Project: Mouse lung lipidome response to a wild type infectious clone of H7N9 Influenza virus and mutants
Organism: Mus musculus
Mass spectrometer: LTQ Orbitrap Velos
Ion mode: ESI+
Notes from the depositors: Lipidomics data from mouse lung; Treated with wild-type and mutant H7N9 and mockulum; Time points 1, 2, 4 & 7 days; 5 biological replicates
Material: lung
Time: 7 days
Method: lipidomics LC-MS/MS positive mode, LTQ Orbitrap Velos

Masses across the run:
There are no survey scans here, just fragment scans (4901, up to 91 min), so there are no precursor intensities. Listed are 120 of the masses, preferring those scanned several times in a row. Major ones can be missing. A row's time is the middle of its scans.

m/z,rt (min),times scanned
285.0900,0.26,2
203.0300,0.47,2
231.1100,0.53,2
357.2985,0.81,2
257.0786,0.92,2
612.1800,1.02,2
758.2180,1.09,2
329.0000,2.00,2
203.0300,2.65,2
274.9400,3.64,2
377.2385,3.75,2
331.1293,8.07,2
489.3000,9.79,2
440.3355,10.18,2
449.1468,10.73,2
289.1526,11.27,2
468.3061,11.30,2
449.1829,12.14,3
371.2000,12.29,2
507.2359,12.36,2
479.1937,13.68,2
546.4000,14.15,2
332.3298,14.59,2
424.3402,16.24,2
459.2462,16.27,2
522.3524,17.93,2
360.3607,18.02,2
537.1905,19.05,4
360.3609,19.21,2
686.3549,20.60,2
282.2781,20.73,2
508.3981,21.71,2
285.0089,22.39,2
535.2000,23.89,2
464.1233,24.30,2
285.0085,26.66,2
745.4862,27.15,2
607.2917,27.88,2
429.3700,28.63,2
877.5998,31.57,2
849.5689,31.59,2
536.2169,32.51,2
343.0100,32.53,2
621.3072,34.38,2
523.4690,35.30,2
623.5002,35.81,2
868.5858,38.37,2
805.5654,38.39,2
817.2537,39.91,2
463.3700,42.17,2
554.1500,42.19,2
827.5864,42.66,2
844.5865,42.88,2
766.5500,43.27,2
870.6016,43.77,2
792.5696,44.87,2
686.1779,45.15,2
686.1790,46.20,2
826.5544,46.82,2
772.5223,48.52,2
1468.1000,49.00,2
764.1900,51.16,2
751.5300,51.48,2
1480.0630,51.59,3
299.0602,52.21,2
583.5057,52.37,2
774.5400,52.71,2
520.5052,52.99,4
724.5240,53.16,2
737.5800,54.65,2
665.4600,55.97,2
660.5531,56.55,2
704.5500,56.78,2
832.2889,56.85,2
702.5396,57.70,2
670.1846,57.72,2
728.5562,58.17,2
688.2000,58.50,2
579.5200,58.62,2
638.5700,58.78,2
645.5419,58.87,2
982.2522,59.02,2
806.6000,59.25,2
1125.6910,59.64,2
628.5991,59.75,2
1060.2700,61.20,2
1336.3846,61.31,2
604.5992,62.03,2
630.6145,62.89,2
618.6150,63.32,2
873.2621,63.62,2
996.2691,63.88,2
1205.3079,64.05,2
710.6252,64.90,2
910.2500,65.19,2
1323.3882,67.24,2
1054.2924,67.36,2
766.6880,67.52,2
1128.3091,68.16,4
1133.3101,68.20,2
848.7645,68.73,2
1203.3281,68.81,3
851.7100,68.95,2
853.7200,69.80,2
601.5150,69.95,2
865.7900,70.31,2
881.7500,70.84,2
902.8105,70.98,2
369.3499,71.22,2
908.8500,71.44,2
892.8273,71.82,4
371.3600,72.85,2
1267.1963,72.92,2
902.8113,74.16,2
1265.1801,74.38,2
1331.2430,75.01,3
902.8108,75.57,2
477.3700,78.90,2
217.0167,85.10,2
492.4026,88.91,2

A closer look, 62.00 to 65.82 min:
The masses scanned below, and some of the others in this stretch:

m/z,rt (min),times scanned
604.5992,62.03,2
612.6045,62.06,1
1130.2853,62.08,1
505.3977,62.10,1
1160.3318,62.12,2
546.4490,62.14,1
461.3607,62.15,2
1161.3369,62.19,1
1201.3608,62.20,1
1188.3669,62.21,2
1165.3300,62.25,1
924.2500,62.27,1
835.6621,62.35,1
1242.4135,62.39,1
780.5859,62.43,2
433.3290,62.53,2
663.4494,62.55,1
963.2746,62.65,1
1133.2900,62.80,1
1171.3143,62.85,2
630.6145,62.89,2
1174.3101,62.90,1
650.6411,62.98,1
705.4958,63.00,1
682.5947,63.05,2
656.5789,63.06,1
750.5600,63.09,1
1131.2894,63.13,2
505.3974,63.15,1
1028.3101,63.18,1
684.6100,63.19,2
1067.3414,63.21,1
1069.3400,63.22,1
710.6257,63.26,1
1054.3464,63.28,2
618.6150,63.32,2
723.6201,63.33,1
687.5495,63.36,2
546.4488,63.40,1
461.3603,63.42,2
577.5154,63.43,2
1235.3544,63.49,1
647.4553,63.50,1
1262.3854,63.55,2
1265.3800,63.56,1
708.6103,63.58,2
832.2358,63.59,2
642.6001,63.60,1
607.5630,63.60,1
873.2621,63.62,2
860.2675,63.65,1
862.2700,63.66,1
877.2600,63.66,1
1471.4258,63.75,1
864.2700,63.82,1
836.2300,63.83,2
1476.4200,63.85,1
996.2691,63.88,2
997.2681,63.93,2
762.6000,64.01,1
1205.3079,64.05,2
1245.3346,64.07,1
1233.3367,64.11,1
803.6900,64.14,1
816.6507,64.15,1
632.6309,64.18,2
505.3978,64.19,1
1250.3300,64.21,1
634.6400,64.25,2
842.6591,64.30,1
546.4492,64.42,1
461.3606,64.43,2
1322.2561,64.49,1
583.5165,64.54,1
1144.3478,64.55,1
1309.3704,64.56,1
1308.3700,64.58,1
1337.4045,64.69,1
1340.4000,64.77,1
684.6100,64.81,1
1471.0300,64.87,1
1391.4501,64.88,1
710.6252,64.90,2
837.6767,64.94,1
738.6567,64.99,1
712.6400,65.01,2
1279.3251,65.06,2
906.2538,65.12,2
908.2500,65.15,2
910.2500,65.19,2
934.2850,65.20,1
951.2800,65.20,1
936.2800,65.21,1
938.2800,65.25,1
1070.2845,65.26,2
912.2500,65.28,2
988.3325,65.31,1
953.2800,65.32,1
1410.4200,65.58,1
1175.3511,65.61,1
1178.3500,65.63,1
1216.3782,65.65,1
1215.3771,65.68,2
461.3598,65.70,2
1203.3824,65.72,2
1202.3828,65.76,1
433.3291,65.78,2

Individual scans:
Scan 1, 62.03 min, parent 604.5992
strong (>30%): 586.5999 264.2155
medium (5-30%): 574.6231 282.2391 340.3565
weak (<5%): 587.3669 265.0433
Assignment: Composition C40H78NO2+; not identified further. This scan alone may not settle the call. Some main peaks are unassigned, so the spectrum may be mixed.

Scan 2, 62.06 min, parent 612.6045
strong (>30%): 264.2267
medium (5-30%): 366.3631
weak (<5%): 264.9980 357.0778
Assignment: Best ion formula, uncertain: C42H78NO+. Another ion of the same compound would help confirm this. Some main peaks are unassigned, so the spectrum may be mixed.

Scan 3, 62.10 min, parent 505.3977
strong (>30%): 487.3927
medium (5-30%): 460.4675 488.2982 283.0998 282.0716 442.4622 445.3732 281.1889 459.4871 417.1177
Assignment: Best ion formula, uncertain: C30H53N2O4+.

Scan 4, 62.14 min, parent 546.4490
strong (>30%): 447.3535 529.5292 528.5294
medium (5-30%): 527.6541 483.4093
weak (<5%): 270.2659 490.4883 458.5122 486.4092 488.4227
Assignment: Best ion formula, uncertain: C34H60NO4+.

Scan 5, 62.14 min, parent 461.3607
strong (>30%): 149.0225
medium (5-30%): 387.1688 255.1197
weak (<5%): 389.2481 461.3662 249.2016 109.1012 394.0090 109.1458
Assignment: Likely formula C29H48O4 ([M+H]+, ion C29H49O4+). This scan alone may not settle the call.
Candidates for C29H48O4 [M+H]+, with the chance of each: 1-O-decyl 2-O-undecyl benzene-1,2-dicarboxylate, CCCCCCCCCCCOC(=O)c1ccccc1C(=O)OCCCCCCCCCC 13%; 2-henicosoxycarbonylbenzoic acid, CCCCCCCCCCCCCCCCCCCCCOC(=O)c1ccccc1C(=O)O 8%; something else 79%
Peaks: 461.3662: C29H49O4+ precursor; 149.0225: C8H5O3+

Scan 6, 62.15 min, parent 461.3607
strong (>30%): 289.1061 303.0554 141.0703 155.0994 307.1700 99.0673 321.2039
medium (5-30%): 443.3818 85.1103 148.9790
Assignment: Composition C29H49O4+; not identified further. This scan alone may not settle the call. Some main peaks are unassigned, so the spectrum may be mixed.

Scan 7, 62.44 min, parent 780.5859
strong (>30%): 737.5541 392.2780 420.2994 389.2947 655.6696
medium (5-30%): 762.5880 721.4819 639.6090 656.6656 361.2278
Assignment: Best ion formula, uncertain: C45H83NO7P+. This scan alone may not settle the call.

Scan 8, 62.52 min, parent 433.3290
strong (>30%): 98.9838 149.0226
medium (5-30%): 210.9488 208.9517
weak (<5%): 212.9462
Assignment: Best ion formula, uncertain: C27H45O4+. Some main peaks are unassigned, so the spectrum may be mixed.

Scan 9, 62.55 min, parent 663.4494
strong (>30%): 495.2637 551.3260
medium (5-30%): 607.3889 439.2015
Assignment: Likely Tris(2,4-di-tert-butylphenyl)phosphate, CC(C)(C)c1ccc(OP(=O)(Oc2ccc(C(C)(C)C)cc2C(C)(C)C)Oc2ccc(C(C)(C)C)cc2C(C)(C)C)c(C(C)(C)C)c1 (C42H63O4P, [M+H]+).
Candidates for C42H63O4P [M+H]+, with the chance of each: Tris(2,4-di-tert-butylphenyl)phosphate, CC(C)(C)c1ccc(OP(=O)(Oc2ccc(C(C)(C)C)cc2C(C)(C)C)Oc2ccc(C(C)(C)C)cc2C(C)(C)C)c(C(C)(C)C)c1 80%; tris(3,5-ditert-butylphenyl) phosphate, CC(C)(C)c1cc(OP(=O)(Oc2cc(C(C)(C)C)cc(C(C)(C)C)c2)Oc2cc(C(C)(C)C)cc(C(C)(C)C)c2)cc(C(C)(C)C)c1 4%; something else 16%
Peaks: 607.3889: C38H56O4P+; 551.3260: C34H48O4P+; 495.2637: C30H40O4P+; 439.2015: C26H32O4P+

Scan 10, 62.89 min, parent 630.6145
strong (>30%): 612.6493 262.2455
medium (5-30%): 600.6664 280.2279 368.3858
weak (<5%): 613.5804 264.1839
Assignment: Best ion formula, uncertain: C42H80NO2+. Some main peaks are unassigned, so the spectrum may be mixed.

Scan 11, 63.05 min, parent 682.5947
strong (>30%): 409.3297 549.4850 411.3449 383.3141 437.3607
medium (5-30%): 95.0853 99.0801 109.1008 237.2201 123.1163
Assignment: triacylglycerol; TG 38:1; C41H76O6; [M+NH4]+.
Peaks: 549.4850: C35H65O4+; 437.3607: C27H49O4+; 411.3449: C25H47O4+; 409.3297: C25H45O4+; 383.3141: C23H43O4+; 237.2201: C16H29O+; 123.1163: C9H15+; 109.1008: C8H13+; 99.0801: C6H11O+; 95.0853: C7H11+

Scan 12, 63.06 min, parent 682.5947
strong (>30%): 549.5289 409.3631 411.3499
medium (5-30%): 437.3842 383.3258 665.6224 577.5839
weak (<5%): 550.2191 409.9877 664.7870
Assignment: Composition C41H80NO6+; not identified further. This scan alone may not settle the call.

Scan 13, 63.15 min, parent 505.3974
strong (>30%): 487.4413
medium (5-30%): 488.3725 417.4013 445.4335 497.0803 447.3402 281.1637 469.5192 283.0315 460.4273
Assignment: Best ion formula, uncertain: C30H53N2O4+. Some main peaks are unassigned, so the spectrum may be mixed.

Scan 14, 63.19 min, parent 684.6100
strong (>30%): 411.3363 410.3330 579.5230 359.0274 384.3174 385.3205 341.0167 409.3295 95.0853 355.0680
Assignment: Best ion formula, uncertain: C41H82NO6+.

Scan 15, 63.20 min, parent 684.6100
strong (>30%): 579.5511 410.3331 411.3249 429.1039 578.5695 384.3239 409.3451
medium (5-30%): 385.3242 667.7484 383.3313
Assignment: Best ion formula, uncertain: C41H82NO6+. This scan alone may not settle the call. Some main peaks are unassigned, so the spectrum may be mixed.

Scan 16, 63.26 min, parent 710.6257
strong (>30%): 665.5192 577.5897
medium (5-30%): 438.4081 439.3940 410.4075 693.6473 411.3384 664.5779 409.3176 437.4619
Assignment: Best ion formula, uncertain: C43H84NO6+. Some main peaks are unassigned, so the spectrum may be mixed.

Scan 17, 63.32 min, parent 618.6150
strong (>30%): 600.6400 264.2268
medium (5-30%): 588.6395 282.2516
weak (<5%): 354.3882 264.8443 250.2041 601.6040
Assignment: Composition C41H80NO2+; not identified further. This scan alone may not settle the call. Some main peaks are unassigned, so the spectrum may be mixed.

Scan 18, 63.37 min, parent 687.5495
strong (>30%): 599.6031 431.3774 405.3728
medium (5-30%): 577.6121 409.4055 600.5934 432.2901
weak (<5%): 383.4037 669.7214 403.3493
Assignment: Composition C41H76NaO6+; not identified further. This scan alone may not settle the call. Some main peaks are unassigned, so the spectrum may be mixed.

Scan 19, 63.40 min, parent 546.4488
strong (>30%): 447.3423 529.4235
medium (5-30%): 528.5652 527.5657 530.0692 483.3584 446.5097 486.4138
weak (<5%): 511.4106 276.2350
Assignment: Best ion formula, uncertain: C34H60NO4+.

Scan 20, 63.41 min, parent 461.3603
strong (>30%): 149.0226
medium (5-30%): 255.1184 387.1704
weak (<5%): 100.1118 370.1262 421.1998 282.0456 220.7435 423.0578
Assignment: Likely formula C29H48O4 ([M+H]+, ion C29H49O4+). Class: Benzene and substituted derivatives.
Candidates for C29H48O4 [M+H]+, with the chance of each: 1-O-decyl 2-O-undecyl benzene-1,2-dicarboxylate, CCCCCCCCCCCOC(=O)c1ccccc1C(=O)OCCCCCCCCCC 16%; 2-henicosoxycarbonylbenzoic acid, CCCCCCCCCCCCCCCCCCCCCOC(=O)c1ccccc1C(=O)O 10%; 2-O-heptan-2-yl 1-O-tetradecyl benzene-1,2-dicarboxylate, CCCCCCCCCCCCCCOC(=O)c1ccccc1C(=O)OC(C)CCCCC 3%; something else 71%
Peaks: 149.0226: C8H5O3+

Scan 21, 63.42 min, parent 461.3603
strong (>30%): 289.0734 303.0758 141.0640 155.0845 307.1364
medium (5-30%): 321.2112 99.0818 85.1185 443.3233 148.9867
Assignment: Composition C29H49O4+; not identified further. This scan alone may not settle the call. Some main peaks are unassigned, so the spectrum may be mixed.

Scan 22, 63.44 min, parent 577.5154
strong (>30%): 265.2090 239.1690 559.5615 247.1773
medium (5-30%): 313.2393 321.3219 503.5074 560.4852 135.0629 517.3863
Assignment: Composition C37H69O4+; not identified further. This scan alone may not settle the call.

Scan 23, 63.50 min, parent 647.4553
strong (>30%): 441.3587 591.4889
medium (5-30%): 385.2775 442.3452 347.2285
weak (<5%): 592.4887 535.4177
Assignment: Composition C42H64O3P+; not identified further. This scan alone may not settle the call.

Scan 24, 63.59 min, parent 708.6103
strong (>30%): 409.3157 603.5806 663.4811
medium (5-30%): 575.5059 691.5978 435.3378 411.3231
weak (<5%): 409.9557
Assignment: Best ion formula, uncertain: C43H82NO6+.

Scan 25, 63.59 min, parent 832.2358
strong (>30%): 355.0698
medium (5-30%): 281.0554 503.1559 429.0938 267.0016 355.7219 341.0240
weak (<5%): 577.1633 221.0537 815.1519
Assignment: Reads as siloxane background ion. This scan alone may not settle the call.

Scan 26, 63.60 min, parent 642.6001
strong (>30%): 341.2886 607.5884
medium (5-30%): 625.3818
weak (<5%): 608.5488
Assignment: Best ion formula, uncertain: C39H80NO5+. Some main peaks are unassigned, so the spectrum may be mixed.

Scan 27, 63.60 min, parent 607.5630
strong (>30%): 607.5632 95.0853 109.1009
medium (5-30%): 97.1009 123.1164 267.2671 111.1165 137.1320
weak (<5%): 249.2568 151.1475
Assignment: Composition C39H75O4+; not identified further.
Peaks: 607.5632: C39H75O4+ precursor; 267.2671: C18H35O+; 249.2568: C18H33+; 151.1475: C11H19+; 137.1320: C10H17+; 123.1164: C9H15+; 111.1165: C8H15+; 109.1009: C8H13+; 97.1009: C7H13+; 95.0853: C7H11+

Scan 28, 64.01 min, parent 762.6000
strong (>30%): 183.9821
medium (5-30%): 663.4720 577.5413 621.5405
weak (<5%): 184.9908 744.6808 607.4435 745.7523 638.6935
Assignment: Best ion formula, uncertain: C42H85NO8P+. This scan alone may not settle the call. Some main peaks are unassigned, so the spectrum may be mixed.

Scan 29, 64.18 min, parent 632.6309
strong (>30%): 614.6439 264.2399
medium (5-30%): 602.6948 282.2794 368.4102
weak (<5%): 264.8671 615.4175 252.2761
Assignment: Composition C42H82NO2+; not identified further. This scan alone may not settle the call. Some main peaks are unassigned, so the spectrum may be mixed.

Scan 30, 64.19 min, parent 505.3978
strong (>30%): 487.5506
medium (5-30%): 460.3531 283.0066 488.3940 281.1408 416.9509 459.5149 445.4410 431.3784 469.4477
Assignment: Best ion formula, uncertain: C30H53N2O4+. This scan alone may not settle the call. Some main peaks are unassigned, so the spectrum may be mixed.

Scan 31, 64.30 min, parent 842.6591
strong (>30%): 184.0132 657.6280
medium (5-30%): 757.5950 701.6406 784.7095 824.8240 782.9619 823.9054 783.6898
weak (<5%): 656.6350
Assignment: Best ion formula, uncertain: C48H93NO8P+.
Peaks: 701.6406: C46H85O4+; 657.6280: C41H86O3P+

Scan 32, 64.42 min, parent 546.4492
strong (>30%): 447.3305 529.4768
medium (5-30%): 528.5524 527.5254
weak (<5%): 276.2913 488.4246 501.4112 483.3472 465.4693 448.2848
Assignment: Best ion formula, uncertain: C34H60NO4+. This scan alone may not settle the call.

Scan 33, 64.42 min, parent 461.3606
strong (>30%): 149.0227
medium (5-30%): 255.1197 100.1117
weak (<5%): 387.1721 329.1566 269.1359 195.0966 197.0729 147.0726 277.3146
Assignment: Best ion formula, uncertain: C29H49O4+. Another ion of the same compound would help confirm this.
Peaks: 149.0227: C8H5O3+

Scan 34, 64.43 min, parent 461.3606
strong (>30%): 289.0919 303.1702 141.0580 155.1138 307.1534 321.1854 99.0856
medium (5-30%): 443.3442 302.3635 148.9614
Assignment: Best ion formula, uncertain: C29H49O4+. This scan alone may not settle the call. Some main peaks are unassigned, so the spectrum may be mixed.

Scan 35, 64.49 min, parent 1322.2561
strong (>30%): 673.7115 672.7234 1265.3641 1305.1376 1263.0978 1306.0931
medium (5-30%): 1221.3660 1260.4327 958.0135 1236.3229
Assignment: Best ion formula, uncertain: C84H166N2NaO6+. Another ion of the same compound would help confirm this. Some main peaks are unassigned, so the spectrum may be mixed.

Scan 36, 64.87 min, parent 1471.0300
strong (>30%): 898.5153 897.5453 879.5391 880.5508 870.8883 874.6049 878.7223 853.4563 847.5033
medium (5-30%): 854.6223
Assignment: Best ion formula, uncertain: C81H150NO17P2+. Some main peaks are unassigned, so the spectrum may be mixed.

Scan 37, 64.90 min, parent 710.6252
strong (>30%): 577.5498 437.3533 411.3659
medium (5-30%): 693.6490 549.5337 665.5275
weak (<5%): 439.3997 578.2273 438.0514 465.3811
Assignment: Composition C43H84NO6+; not identified further. This scan alone may not settle the call.

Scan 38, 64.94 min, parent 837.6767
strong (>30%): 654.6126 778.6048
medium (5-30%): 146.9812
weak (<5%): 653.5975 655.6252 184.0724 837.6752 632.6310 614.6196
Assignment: Likely the lipid SM 42:1;O2 (C47H95N2O6P, [M+Na]+).
Peaks: 837.6752: C47H95N2NaO6P+ precursor; 778.6048: C44H86NNaO6P+; 654.6126: C42H81NNaO2+; 146.9812: C2H5NaO4P+

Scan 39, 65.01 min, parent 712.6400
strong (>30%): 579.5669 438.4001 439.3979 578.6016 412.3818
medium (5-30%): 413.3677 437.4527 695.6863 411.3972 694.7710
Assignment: Best ion formula, uncertain: C43H86NO6+.

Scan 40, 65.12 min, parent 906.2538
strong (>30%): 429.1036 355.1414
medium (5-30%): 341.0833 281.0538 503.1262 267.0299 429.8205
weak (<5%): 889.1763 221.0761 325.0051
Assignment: Reads as siloxane background ion. This scan alone may not settle the call.

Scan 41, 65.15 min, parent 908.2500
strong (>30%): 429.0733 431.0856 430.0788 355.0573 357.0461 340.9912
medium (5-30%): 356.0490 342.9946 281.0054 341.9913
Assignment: Reads as siloxane background ion. This scan alone may not settle the call.

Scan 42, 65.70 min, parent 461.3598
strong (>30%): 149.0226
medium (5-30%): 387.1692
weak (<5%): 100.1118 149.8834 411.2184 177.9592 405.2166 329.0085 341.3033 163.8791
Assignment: Likely formula C29H48O4 ([M+H]+, ion C29H49O4+). Class: Benzene and substituted derivatives.
Candidates for C29H48O4 [M+H]+, with the chance of each: 1-O-decyl 2-O-undecyl benzene-1,2-dicarboxylate, CCCCCCCCCCCOC(=O)c1ccccc1C(=O)OCCCCCCCCCC 16%; 2-henicosoxycarbonylbenzoic acid, CCCCCCCCCCCCCCCCCCCCCOC(=O)c1ccccc1C(=O)O 10%; 2-O-heptan-2-yl 1-O-tetradecyl benzene-1,2-dicarboxylate, CCCCCCCCCCCCCCOC(=O)c1ccccc1C(=O)OC(C)CCCCC 3%; something else 71%
Peaks: 149.0226: C8H5O3+

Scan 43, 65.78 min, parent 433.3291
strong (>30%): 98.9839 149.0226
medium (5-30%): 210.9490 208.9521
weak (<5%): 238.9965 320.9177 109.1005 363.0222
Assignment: Best ion formula, uncertain: C27H45O4+. Some main peaks are unassigned, so the spectrum may be mixed.

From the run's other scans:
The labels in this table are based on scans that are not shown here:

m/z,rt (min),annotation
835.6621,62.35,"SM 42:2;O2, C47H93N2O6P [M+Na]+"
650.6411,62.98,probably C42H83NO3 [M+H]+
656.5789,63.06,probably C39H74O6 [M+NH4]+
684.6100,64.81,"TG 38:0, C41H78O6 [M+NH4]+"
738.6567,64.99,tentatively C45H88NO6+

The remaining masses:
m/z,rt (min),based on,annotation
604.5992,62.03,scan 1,probably C40H78NO2+ (the spectrum may be mixed)
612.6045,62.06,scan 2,tentatively C42H78NO+ (the spectrum may be mixed)
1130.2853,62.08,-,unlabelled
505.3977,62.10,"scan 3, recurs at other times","tentatively C30H53N2O4+ (perhaps background, or a peak's tail)"
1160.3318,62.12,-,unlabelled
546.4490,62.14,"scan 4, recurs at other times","tentatively C34H60NO4+ (perhaps background, or a peak's tail)"
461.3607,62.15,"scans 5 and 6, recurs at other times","probably C29H48O4 [M+H]+ (perhaps background, or a peak's tail)"
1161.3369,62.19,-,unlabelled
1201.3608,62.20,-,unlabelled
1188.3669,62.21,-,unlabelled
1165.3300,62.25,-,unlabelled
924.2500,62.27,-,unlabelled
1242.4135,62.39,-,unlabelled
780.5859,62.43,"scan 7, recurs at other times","tentatively C45H83NO7P+ (perhaps background, or a peak's tail)"
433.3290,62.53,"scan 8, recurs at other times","tentatively C27H45O4+ (the spectrum may be mixed) (perhaps background, or a peak's tail)"
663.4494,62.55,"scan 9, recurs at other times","likely Tris(2,4-di-tert-butylphenyl)phosphate, C42H63O4P [M+H]+, usually a lab contaminant (perhaps background, or a peak's tail)"
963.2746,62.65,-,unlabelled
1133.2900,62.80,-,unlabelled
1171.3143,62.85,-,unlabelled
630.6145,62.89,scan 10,tentatively C42H80NO2+ (the spectrum may be mixed)
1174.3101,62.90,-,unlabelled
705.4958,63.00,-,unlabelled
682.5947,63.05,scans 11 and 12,"TG 38:1, C41H76O6 [M+NH4]+"
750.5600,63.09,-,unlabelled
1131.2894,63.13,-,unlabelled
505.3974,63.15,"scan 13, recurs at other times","tentatively C30H53N2O4+ (the spectrum may be mixed) (perhaps background, or a peak's tail)"
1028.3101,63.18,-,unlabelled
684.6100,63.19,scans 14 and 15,tentatively C41H82NO6+
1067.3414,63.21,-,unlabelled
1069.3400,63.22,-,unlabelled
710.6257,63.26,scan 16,tentatively C43H84NO6+ (the spectrum may be mixed)
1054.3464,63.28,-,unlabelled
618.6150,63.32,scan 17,probably C41H80NO2+ (the spectrum may be mixed)
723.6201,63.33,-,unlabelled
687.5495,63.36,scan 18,probably C41H76NaO6+ (the spectrum may be mixed)
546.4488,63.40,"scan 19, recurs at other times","tentatively C34H60NO4+ (perhaps background, or a peak's tail)"
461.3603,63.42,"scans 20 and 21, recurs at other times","probably C29H48O4 [M+H]+ (perhaps background, or a peak's tail)"
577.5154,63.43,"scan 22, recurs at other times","probably C37H69O4+ (perhaps background, or a peak's tail)"
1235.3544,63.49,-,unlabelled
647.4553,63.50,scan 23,probably C42H64O3P+
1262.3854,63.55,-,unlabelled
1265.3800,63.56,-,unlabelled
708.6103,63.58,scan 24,tentatively C43H82NO6+
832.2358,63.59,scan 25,probably a siloxane background ion
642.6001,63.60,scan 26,tentatively C39H80NO5+ (the spectrum may be mixed)
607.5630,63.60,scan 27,C39H75O4+
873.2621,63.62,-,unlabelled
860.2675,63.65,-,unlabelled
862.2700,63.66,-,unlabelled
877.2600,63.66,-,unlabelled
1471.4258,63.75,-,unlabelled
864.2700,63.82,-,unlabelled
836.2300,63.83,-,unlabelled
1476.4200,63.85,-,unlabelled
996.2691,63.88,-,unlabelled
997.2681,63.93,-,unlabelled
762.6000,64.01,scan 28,tentatively C42H85NO8P+ (the spectrum may be mixed)
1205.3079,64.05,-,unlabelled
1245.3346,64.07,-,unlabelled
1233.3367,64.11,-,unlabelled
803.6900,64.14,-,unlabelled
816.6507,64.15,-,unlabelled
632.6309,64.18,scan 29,probably C42H82NO2+ (the spectrum may be mixed)
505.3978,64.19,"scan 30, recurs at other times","tentatively C30H53N2O4+ (the spectrum may be mixed) (perhaps background, or a peak's tail)"
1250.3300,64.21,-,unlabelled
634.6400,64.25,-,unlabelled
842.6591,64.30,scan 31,tentatively C48H93NO8P+
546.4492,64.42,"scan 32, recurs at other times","tentatively C34H60NO4+ (perhaps background, or a peak's tail)"
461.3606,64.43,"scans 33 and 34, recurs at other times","tentatively C29H49O4+ (perhaps background, or a peak's tail)"
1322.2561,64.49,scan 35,tentatively C84H166N2NaO6+ (the spectrum may be mixed)
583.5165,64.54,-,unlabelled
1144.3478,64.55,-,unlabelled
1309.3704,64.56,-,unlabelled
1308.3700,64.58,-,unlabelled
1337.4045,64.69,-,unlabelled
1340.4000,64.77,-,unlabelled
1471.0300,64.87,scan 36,tentatively C81H150NO17P2+ (the spectrum may be mixed)
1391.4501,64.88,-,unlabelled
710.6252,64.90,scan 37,probably C43H84NO6+
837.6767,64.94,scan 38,"likely SM 42:1;O2, C47H95N2O6P [M+Na]+"
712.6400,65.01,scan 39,tentatively C43H86NO6+
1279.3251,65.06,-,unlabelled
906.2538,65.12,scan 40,probably a siloxane background ion
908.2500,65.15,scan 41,probably a siloxane background ion
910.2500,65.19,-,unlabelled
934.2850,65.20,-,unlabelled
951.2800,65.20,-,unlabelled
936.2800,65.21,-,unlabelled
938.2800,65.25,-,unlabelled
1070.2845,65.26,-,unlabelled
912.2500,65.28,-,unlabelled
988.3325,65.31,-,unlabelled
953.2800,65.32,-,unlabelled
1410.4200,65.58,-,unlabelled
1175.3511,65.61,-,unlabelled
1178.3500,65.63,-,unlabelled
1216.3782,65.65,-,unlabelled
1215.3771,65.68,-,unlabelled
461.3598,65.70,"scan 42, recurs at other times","probably C29H48O4 [M+H]+ (perhaps background, or a peak's tail)"
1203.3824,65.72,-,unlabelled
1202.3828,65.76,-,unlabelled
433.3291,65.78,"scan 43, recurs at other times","tentatively C27H45O4+ (the spectrum may be mixed) (perhaps background, or a peak's tail)"